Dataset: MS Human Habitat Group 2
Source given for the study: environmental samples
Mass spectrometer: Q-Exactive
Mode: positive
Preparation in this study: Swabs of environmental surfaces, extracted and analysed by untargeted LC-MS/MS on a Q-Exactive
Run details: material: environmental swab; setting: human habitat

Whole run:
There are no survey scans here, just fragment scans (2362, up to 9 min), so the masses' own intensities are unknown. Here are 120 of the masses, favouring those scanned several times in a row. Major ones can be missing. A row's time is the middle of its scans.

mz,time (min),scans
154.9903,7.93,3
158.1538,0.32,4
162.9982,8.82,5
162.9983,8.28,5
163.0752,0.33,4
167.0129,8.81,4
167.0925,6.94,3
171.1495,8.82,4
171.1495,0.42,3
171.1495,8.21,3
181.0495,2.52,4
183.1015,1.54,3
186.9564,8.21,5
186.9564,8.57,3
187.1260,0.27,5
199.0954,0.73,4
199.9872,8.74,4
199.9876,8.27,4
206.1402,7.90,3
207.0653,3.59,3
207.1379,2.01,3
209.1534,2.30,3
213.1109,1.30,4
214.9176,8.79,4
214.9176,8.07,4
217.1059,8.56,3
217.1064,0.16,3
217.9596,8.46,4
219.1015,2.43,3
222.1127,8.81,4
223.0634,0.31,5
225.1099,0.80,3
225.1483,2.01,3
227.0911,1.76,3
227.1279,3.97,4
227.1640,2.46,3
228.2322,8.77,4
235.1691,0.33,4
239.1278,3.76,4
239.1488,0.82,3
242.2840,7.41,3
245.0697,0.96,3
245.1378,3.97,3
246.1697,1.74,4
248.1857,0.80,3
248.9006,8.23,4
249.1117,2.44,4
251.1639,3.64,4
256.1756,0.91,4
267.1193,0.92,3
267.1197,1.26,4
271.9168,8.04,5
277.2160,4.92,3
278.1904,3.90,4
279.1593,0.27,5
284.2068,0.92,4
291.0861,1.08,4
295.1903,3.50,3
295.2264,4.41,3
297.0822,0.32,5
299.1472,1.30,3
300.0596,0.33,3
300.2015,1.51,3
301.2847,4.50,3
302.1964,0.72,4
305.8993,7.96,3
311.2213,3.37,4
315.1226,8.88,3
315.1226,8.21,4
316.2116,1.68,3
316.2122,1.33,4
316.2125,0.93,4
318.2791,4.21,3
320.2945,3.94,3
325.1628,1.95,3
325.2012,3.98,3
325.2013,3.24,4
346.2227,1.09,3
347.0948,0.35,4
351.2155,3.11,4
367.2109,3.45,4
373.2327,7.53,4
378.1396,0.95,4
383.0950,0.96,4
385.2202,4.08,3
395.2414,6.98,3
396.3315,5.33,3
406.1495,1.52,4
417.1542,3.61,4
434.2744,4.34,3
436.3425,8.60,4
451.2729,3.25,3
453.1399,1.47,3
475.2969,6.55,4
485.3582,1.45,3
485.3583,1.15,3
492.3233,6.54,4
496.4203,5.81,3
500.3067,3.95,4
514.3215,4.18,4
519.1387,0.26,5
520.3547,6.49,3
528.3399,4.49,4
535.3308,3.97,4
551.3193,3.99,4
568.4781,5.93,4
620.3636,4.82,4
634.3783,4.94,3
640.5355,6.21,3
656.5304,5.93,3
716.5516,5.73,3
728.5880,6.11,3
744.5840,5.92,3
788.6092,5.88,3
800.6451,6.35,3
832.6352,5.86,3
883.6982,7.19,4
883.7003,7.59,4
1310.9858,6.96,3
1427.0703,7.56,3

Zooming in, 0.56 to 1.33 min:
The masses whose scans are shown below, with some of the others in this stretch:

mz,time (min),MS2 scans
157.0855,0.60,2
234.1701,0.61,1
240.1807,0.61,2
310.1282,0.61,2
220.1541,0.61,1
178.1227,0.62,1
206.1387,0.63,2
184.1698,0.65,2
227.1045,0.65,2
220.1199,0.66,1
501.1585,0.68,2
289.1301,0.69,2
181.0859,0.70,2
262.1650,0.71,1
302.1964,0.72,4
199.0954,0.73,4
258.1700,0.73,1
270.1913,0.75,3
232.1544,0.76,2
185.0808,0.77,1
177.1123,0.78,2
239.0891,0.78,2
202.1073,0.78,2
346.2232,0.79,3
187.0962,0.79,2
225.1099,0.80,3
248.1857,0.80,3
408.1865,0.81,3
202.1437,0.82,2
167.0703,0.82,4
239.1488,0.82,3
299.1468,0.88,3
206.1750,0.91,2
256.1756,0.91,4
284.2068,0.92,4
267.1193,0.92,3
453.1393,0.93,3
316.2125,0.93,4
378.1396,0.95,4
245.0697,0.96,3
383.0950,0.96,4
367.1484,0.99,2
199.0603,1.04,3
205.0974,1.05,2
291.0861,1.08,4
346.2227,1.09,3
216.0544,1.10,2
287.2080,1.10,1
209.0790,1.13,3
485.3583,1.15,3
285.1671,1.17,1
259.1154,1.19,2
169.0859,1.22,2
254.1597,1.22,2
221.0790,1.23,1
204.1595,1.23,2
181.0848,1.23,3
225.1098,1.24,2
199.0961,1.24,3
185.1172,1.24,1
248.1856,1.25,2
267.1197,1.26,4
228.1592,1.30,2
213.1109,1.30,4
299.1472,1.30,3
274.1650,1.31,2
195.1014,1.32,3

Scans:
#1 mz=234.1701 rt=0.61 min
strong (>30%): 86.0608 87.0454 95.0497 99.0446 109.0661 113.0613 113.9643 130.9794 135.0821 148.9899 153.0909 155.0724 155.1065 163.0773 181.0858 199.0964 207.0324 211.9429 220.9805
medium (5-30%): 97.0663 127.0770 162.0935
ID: Ion formula probably C11H24NO4+. Much of the strong signal is not assigned to this ion.

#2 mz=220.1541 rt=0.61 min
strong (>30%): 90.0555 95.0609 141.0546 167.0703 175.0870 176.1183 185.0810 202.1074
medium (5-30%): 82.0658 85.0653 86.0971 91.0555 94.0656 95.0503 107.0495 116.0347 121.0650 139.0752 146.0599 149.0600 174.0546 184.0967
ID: Composition C10H22NO4+; not identified further. This ion alone may not settle the call. Much of the strong signal is not assigned to this ion.

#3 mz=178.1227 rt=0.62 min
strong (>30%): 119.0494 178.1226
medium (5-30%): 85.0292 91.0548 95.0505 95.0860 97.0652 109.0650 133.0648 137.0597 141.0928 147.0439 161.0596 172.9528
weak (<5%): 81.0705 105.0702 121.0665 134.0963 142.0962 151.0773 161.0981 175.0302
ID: Ion formula probably C11H16NO+.
Peak formulas, by exact mass: 81.0705 = C6H9+ (loss of C5H7NO); 91.0548 = C7H7+ (loss of C4H9NO); 95.0860 = C7H11+ (loss of C4H5NO); 97.0652 = C6H9O+ (loss of C5H7N); 105.0702 = C8H9+ (loss of C3H7NO); 109.0650 = C7H9O+ (loss of C4H7N); 119.0494 = C8H7O+ (loss of C3H9N); 133.0648 = C9H9O+ (loss of C2H7N); 134.0963 = C9H12N+ (loss of C2H4O); 178.1226 = C11H16NO+ precursor

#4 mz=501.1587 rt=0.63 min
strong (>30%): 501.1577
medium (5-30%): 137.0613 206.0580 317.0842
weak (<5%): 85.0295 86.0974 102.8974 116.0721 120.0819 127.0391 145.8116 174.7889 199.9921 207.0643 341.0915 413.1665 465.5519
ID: Ion C20H30NaO13+, likely [M+Na]+ of C20H30O13; structure open. Class: Organooxygen compounds. This scan alone may not settle the call.
Peak formulas, by exact mass: 127.0391 = C6H7O3+; 206.0580 = C11H10O4+•; 317.0842 = C11H18NaO9+; 413.1665 = C16H29O12+ (loss of C4HNaO); 501.1577 = C20H30NaO13+ precursor

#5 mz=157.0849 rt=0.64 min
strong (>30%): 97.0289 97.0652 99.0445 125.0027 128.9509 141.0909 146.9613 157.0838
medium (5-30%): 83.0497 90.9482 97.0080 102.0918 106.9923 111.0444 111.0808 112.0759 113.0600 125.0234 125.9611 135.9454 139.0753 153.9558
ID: Ion formula probably C8H13O3+. This scan alone may not settle the call.
Peak formulas, by exact mass: 83.0497 = C5H7O+ (loss of C3H6O2); 97.0289 = C5H5O2+ (loss of C3H8O); 97.0652 = C6H9O+ (loss of C2H4O2); 99.0445 = C5H7O2+ (loss of C3H6O); 111.0444 = C6H7O2+ (loss of C2H6O); 111.0808 = C7H11O+ (loss of CH2O2); 113.0600 = C6H9O2+ (loss of C2H4O); 139.0753 = C8H11O2+ (loss of H2O)

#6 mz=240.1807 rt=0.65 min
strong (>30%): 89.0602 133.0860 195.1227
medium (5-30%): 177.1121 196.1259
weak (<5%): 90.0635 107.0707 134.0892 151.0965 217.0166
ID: Likely 3,6,9,12-Tetraoxatetradecan-1-ol, CCOCCOCCOCCOCCO (C10H22O5, [M+NH4]+). Class: Organooxygen compounds.
Chance of each structure for C10H22O5 [M+NH4]+: 0.73 3,6,9,12-Tetraoxatetradecan-1-ol, CCOCCOCCOCCOCCO; 0.27 not listed
Peak formulas, by exact mass: 89.0602 = C4H9O2+; 107.0707 = C4H11O3+; 151.0965 = C6H15O4+ (loss of C4H11NO); 177.1121 = C8H17O4+; 195.1227 = C8H19O5+ (loss of C2H7N)

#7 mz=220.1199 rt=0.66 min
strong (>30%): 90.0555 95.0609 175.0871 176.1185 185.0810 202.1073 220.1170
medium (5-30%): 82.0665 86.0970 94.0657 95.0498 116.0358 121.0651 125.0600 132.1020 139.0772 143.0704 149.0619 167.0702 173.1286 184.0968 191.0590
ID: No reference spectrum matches. No formula scored well. Low-mass fragments fit 143.0704 C7H11O3+, 132.1020 C6H14NO2+, 95.0609 C5H7N2+, 90.0555 C3H8NO2+, 86.0970 C5H12N+. Possible markers: 86.0970 (leucine or isoleucine immonium).

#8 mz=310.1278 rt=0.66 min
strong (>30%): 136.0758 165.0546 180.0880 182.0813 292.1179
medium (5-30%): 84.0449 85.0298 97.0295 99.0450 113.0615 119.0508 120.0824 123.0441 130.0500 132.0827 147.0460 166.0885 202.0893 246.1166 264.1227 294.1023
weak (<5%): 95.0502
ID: Ion C15H20NO6+, likely [M+H]+ of C15H19NO6; structure open. Class: Carboxylic acids and derivatives.
Chance of each structure for C15H19NO6 [M+H]+: 0.06 O=C(O)CCCCC(=O)NC(Cc1ccc(O)cc1)C(=O)O (in silico); 0.04 CC(CC(=O)O)CC(=O)NC(Cc1ccc(O)cc1)C(=O)O (in silico); 0.90 not listed
Peak formulas, by exact mass: 84.0449 = C4H6NO+; 97.0295 = C5H5O2+; 99.0450 = C5H7O2+; 123.0441 = C7H7O2+; 130.0500 = C5H8NO3+; 136.0758 = C8H10NO+; 165.0546 = C9H9O3+; 182.0813 = C9H12NO3+; 264.1227 = C14H18NO4+ (loss of CH2O2); 292.1179 = C15H18NO5+ (loss of H2O)

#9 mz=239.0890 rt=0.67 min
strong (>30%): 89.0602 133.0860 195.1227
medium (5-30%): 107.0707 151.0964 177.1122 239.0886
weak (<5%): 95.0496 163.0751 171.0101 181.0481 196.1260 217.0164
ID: Ion formula probably C10H16NaO5+. This ion alone may not settle the call. Much of the strong signal is not assigned to this ion.

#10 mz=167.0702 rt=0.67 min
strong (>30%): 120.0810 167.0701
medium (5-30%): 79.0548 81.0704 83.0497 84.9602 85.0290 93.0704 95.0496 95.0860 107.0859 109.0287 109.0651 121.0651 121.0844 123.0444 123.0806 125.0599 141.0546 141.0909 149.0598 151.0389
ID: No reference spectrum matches. No formula scored well. Precursor loses C2H2O to 125.0599, CO2 to 123.0806, CH2O2 to 121.0651, C3H2O3 to 81.0704. Low-mass fragments fit 141.0546 C7H9O3+, 125.0599 C7H9O2+, 123.0806 C8H11O+, 123.0444 C7H7O2+, 121.0651 C8H9O+, 109.0651 C7H9O+, 109.0287 C6H5O2+, 107.0859 C8H11+, 95.0860 C7H11+, 95.0496 C6H7O+, 93.0704 C7H9+, 85.0290 C4H5O2+, 83.0497 C5H7O+, 81.0704 C6H9+, 79.0548 C6H7+.

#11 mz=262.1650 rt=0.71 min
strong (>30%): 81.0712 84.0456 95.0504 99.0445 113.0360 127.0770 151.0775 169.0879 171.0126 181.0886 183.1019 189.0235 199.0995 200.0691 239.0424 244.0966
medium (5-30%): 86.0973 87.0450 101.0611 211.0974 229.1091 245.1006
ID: Ion formula probably C12H24NO5+. This scan alone may not settle the call.

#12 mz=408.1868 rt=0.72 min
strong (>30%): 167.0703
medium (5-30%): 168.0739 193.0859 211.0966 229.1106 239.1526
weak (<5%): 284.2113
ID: [M+NH4]+ of C17H26O10; a weak lead is COc1cc(CC(O)CO)cc(OC)c1OC1OC(CO)C(O)C(O)C1O or something close to it.
Peak formulas, by exact mass: 167.0703 = C9H11O3+; 193.0859 = C11H13O3+; 211.0966 = C11H15O4+

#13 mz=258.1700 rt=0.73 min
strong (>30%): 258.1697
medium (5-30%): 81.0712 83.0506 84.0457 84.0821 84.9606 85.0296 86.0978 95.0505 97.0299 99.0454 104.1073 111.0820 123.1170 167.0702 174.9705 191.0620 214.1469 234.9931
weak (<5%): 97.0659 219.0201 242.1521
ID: Ion formula probably C13H24NO4+.

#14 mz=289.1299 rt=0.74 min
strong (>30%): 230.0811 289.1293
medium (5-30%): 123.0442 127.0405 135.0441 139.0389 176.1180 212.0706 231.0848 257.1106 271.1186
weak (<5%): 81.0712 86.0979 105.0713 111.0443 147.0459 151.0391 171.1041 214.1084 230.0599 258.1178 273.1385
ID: Ion C14H17N4O3+, likely [M+H]+ of C14H16N4O3; structure open.
Peak formulas, by exact mass: 111.0443 = C6H7O2+; 123.0442 = C7H7O2+; 135.0441 = C8H7O2+; 139.0389 = C7H7O3+; 151.0391 = C8H7O3+; 176.1180 = C10H14N3+; 212.0706 = C13H10NO2+ (loss of CH7N3O); 230.0811 = C13H12NO3+ (loss of CH5N3); 271.1186 = C14H15N4O2+ (loss of H2O); 289.1293 = C14H17N4O3+ precursor

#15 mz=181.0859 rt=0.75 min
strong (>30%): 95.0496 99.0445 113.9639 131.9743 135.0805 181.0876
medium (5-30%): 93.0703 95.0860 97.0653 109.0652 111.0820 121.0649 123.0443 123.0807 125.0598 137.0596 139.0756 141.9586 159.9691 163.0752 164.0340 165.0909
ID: Ion formula probably C10H13O3+.
Peak formulas, by exact mass: 93.0703 = C7H9+ (loss of C3H4O3); 95.0496 = C6H7O+ (loss of C4H6O2); 95.0860 = C7H11+ (loss of C3H2O3); 97.0653 = C6H9O+ (loss of C4H4O2); 99.0445 = C5H7O2+ (loss of C5H6O); 109.0652 = C7H9O+ (loss of C3H4O2); 121.0649 = C8H9O+ (loss of C2H4O2); 123.0443 = C7H7O2+ (loss of C3H6O); 123.0807 = C8H11O+ (loss of C2H2O2); 125.0598 = C7H9O2+ (loss of C3H4O); 135.0805 = C9H11O+ (loss of CH2O2); 137.0596 = C8H9O2+ (loss of C2H4O); 139.0756 = C8H11O2+ (loss of C2H2O); 163.0752 = C10H11O2+ (loss of H2O); 181.0876 = C10H13O3+ precursor

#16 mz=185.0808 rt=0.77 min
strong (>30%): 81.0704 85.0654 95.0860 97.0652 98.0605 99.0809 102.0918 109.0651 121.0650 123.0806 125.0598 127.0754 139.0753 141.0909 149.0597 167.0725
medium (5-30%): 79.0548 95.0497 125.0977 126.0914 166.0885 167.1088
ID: Ion C9H13O4+, likely [M+H]+ of C9H12O4; structure open.
Chance of each structure for C9H12O4 [M+H]+: 0.16 Vanylglycol, COc1cc(C(O)CO)ccc1O; 0.84 not listed
Peak formulas, by exact mass: 79.0548 = C6H7+; 81.0704 = C6H9+; 85.0654 = C5H9O+; 95.0497 = C6H7O+ (loss of C3H6O3); 95.0860 = C7H11+ (loss of C2H2O4); 97.0652 = C6H9O+ (loss of C3H4O3); 99.0809 = C6H11O+ (loss of C3H2O3); 109.0651 = C7H9O+ (loss of C2H4O3); 121.0650 = C8H9O+ (loss of CH2O2 + H2O); 123.0806 = C8H11O+ (loss of CH2O3); 125.0598 = C7H9O2+ (loss of C2H4O2); 127.0754 = C7H11O2+ (loss of C2H2O2); 139.0753 = C8H11O2+ (loss of CH2O2); 141.0909 = C8H13O2+ (loss of CO2); 149.0597 = C9H9O2+ (loss of 2 H2O)

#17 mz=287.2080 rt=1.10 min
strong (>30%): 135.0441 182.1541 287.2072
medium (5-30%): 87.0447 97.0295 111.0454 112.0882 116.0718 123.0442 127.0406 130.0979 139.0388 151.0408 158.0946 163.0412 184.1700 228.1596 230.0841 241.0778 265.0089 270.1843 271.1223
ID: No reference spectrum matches. No formula scored well. Low-mass fragments fit 87.0447 C4H7O2+.

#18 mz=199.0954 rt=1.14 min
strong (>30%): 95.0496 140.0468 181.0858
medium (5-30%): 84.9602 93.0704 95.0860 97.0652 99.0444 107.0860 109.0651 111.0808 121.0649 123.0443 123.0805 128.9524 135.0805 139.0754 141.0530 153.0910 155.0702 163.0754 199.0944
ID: Ion formula probably C10H15O4+. This scan alone may not settle the call.
Peak formulas, by exact mass: 93.0704 = C7H9+; 95.0496 = C6H7O+; 95.0860 = C7H11+; 97.0652 = C6H9O+; 99.0444 = C5H7O2+; 107.0860 = C8H11+ (loss of C2H4O4); 109.0651 = C7H9O+ (loss of C3H6O3); 111.0808 = C7H11O+ (loss of C3H4O3); 121.0649 = C8H9O+ (loss of C2H6O3); 123.0443 = C7H7O2+ (loss of C3H8O2); 123.0805 = C8H11O+ (loss of C2H4O3); 135.0805 = C9H11O+ (loss of CH2O2 + H2O); 139.0754 = C8H11O2+ (loss of C2H4O2); 140.0468 = C7H8O3+•; 153.0910 = C9H13O2+ (loss of CH2O2); 155.0702 = C8H11O3+ (loss of C2H4O); 163.0754 = C10H11O2+ (loss of 2 H2O); 181.0858 = C10H13O3+ (loss of H2O); 199.0944 = C10H15O4+ precursor

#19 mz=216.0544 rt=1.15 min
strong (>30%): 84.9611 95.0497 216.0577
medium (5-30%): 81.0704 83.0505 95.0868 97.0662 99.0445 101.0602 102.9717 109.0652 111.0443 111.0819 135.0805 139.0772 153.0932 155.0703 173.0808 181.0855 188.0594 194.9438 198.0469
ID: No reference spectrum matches. No formula scored well. Precursor loses CO to 188.0594. Low-mass fragments fit 155.0703 C8H11O3+, 111.0443 C6H7O2+, 109.0652 C7H9O+, 101.0602 C5H9O2+, 99.0445 C5H7O2+, 95.0497 C6H7O+, 81.0704 C6H9+.

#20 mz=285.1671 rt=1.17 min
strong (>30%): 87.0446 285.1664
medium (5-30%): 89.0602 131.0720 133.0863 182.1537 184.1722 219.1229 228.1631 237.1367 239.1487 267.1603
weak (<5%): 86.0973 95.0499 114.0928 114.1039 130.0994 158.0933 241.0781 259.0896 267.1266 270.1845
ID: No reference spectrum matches. No formula scored well. Low-mass fragments fit 133.0863 C6H13O3+, 89.0602 C4H9O2+, 87.0446 C4H7O2+. Possible markers: 133.0863 (polyethylene glycol unit), 89.0602 (polyethylene glycol unit).

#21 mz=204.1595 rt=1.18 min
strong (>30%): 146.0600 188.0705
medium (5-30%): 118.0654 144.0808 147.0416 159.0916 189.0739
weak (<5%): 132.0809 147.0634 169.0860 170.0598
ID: Ion formula probably C10H22NO3+. This spectrum alone may not be enough to confirm it. Much of the strong signal is not assigned to this ion.

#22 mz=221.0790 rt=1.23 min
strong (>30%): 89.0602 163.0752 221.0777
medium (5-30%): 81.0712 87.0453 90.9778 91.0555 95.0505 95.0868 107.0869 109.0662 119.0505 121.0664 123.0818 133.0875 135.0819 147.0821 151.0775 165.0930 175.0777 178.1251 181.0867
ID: Ion formula probably C10H14NaO4+. This ion alone may not settle the call.

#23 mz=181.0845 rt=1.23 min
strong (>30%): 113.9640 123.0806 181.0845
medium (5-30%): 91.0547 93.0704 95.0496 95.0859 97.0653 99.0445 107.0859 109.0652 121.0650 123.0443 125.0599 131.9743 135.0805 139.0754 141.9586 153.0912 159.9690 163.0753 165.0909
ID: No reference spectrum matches. No formula scored well. Precursor loses H2O to 163.0753, CH2O2 to 135.0805. Low-mass fragments fit 135.0805 C9H11O+, 125.0599 C7H9O2+, 123.0806 C8H11O+, 123.0443 C7H7O2+, 121.0650 C8H9O+, 109.0652 C7H9O+, 107.0859 C8H11+, 99.0445 C5H7O2+, 97.0653 C6H9O+, 95.0859 C7H11+, 95.0496 C6H7O+, 93.0704 C7H9+, 91.0547 C7H7+.

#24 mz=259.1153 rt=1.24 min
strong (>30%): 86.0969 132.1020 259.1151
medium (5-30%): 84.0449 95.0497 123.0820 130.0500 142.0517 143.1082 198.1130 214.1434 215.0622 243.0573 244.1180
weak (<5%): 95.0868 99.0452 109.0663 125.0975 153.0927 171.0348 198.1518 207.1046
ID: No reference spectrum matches. No formula scored well. Low-mass fragments fit 95.0497 C6H7O+, 86.0969 C5H12N+, 84.0449 C4H6NO+. Possible markers: 86.0969 (leucine or isoleucine immonium), 84.0449 (glutamate or glutamine fragment).

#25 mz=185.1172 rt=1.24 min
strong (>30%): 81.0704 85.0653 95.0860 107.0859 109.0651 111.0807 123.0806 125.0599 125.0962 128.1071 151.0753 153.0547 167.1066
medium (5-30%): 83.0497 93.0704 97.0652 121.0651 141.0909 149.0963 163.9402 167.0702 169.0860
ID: Ion C10H17O3+, likely [M+H]+ of C10H16O3; structure open.
Chance of each structure for C10H16O3 [M+H]+: 0.14 3-isopropenyl-6-oxoheptanoic acid, C=C(C)C(CCC(C)=O)CC(=O)O; 0.86 not listed
Peak formulas, by exact mass: 81.0704 = C6H9+; 83.0497 = C5H7O+; 85.0653 = C5H9O+; 93.0704 = C7H9+ (loss of C3H8O3); 95.0860 = C7H11+ (loss of C3H6O3); 97.0652 = C6H9O+ (loss of C4H8O2); 107.0859 = C8H11+ (loss of C2H6O3); 109.0651 = C7H9O+ (loss of C3H8O2); 111.0807 = C7H11O+ (loss of C3H6O2); 121.0651 = C8H9O+; 123.0806 = C8H11O+ (loss of C2H6O2); 125.0599 = C7H9O2+ (loss of C3H8O); 125.0962 = C8H13O+ (loss of C2H4O2); 141.0909 = C8H13O2+ (loss of C2H4O); 149.0963 = C10H13O+ (loss of 2 H2O); 151.0753 = C9H11O2+; 167.1066 = C10H15O2+ (loss of H2O); 169.0860 = C9H13O3+ (loss of CH4)

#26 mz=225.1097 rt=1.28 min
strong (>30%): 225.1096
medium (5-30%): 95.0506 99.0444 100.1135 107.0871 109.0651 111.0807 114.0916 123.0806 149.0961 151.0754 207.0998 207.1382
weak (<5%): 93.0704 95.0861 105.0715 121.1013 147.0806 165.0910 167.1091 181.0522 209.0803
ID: Ion formula probably C10H18NaO4+. This scan alone may not settle the call.

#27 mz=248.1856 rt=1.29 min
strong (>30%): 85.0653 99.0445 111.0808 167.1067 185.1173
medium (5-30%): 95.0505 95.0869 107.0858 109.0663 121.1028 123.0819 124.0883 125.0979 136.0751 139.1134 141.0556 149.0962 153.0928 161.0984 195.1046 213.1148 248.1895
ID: Ion C12H26NO4+, likely [M+NH4]+ of C12H22O4; structure open.
Peak formulas, by exact mass: 85.0653 = C5H9O+; 99.0445 = C5H7O2+; 107.0858 = C8H11+; 111.0808 = C7H11O+; 149.0962 = C10H13O+; 167.1067 = C10H15O2+; 185.1173 = C10H17O3+

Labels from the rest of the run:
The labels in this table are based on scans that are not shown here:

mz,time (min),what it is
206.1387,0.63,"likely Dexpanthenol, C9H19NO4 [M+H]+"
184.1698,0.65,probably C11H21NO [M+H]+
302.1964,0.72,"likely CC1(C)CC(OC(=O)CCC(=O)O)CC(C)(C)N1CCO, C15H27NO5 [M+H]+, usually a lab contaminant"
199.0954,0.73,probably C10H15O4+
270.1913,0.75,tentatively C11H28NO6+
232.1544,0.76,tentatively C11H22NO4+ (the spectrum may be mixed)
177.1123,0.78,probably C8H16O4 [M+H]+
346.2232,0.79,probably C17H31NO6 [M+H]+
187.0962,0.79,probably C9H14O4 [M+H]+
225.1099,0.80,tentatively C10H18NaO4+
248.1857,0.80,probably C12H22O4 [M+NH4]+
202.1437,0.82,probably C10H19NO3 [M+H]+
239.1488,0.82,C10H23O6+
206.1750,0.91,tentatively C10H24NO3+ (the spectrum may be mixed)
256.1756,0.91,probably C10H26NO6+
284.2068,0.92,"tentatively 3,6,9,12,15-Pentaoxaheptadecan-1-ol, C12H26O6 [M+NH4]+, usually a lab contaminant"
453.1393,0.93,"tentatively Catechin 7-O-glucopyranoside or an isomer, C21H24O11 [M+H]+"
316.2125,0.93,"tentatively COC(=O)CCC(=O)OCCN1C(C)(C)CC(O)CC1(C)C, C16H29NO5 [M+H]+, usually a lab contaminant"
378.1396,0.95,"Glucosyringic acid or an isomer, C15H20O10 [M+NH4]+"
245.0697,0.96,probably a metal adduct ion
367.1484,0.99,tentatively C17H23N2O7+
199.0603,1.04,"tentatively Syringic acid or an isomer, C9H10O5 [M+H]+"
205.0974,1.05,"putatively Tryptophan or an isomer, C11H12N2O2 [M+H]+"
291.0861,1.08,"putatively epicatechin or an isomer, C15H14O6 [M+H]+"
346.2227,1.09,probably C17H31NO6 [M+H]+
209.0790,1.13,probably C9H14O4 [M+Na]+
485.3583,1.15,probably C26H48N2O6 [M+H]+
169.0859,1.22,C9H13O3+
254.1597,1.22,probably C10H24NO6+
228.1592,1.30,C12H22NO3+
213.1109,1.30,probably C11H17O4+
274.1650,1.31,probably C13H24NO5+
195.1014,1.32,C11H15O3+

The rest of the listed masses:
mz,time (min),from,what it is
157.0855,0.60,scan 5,tentatively C8H13O3+
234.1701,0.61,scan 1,tentatively C11H24NO4+ (the spectrum may be mixed)
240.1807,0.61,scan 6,"likely 3,6,9,12-Tetraoxatetradecan-1-ol, C10H22O5 [M+NH4]+, usually a lab contaminant"
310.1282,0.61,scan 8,probably C15H19NO6 [M+H]+
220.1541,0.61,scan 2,probably C10H22NO4+ (the spectrum may be mixed)
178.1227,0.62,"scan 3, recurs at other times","tentatively C11H16NO+ (perhaps background, or a peak's tail)"
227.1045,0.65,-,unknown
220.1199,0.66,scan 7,unknown
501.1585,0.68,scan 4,probably C20H30O13 [M+Na]+
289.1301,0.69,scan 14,probably C14H16N4O3 [M+H]+
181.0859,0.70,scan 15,tentatively C10H13O3+
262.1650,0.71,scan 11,tentatively C12H24NO5+
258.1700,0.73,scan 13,tentatively C13H24NO4+
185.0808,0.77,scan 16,probably C9H12O4 [M+H]+
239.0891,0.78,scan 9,tentatively C10H16NaO5+ (the spectrum may be mixed)
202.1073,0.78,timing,probably [M+NH4]+ of the molecule that gives 185.0808 (C9H12O4)
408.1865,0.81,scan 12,"tentatively COc1cc(CC(O)CO)cc(OC)c1OC1OC(CO)C(O)C(O)C1O or an isomer, C17H26O10 [M+NH4]+"
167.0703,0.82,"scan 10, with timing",probably [M+H-H2O]+ of the molecule that gives 185.0808 (C9H12O4)
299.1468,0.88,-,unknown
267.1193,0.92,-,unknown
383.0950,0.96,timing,probably [M+Na]+ of the molecule that gives 378.1396 (Glucosyringic acid or an isomer)
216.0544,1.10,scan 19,unknown
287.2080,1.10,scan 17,unknown
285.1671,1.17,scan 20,unknown
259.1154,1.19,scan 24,unknown
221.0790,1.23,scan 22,tentatively C10H14NaO4+
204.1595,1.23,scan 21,tentatively C10H22NO3+ (the spectrum may be mixed)
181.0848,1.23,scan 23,unknown
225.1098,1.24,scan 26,tentatively C10H18NaO4+
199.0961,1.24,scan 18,tentatively C10H15O4+
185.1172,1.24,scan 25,probably C10H16O3 [M+H]+
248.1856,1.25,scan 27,probably C12H22O4 [M+NH4]+
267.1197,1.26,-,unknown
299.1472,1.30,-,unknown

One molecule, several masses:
- At 0.77 min, 3 masses probably come from one molecule, C9H12O4: 185.0808 [M+H]+, 202.1073 [M+NH4]+ and 167.0703 [M+H-H2O]+.
- At 0.95 min, 2 masses probably come from one molecule, Glucosyringic acid or an isomer (C15H20O10): 378.1396 [M+NH4]+ and 383.0950 [M+Na]+.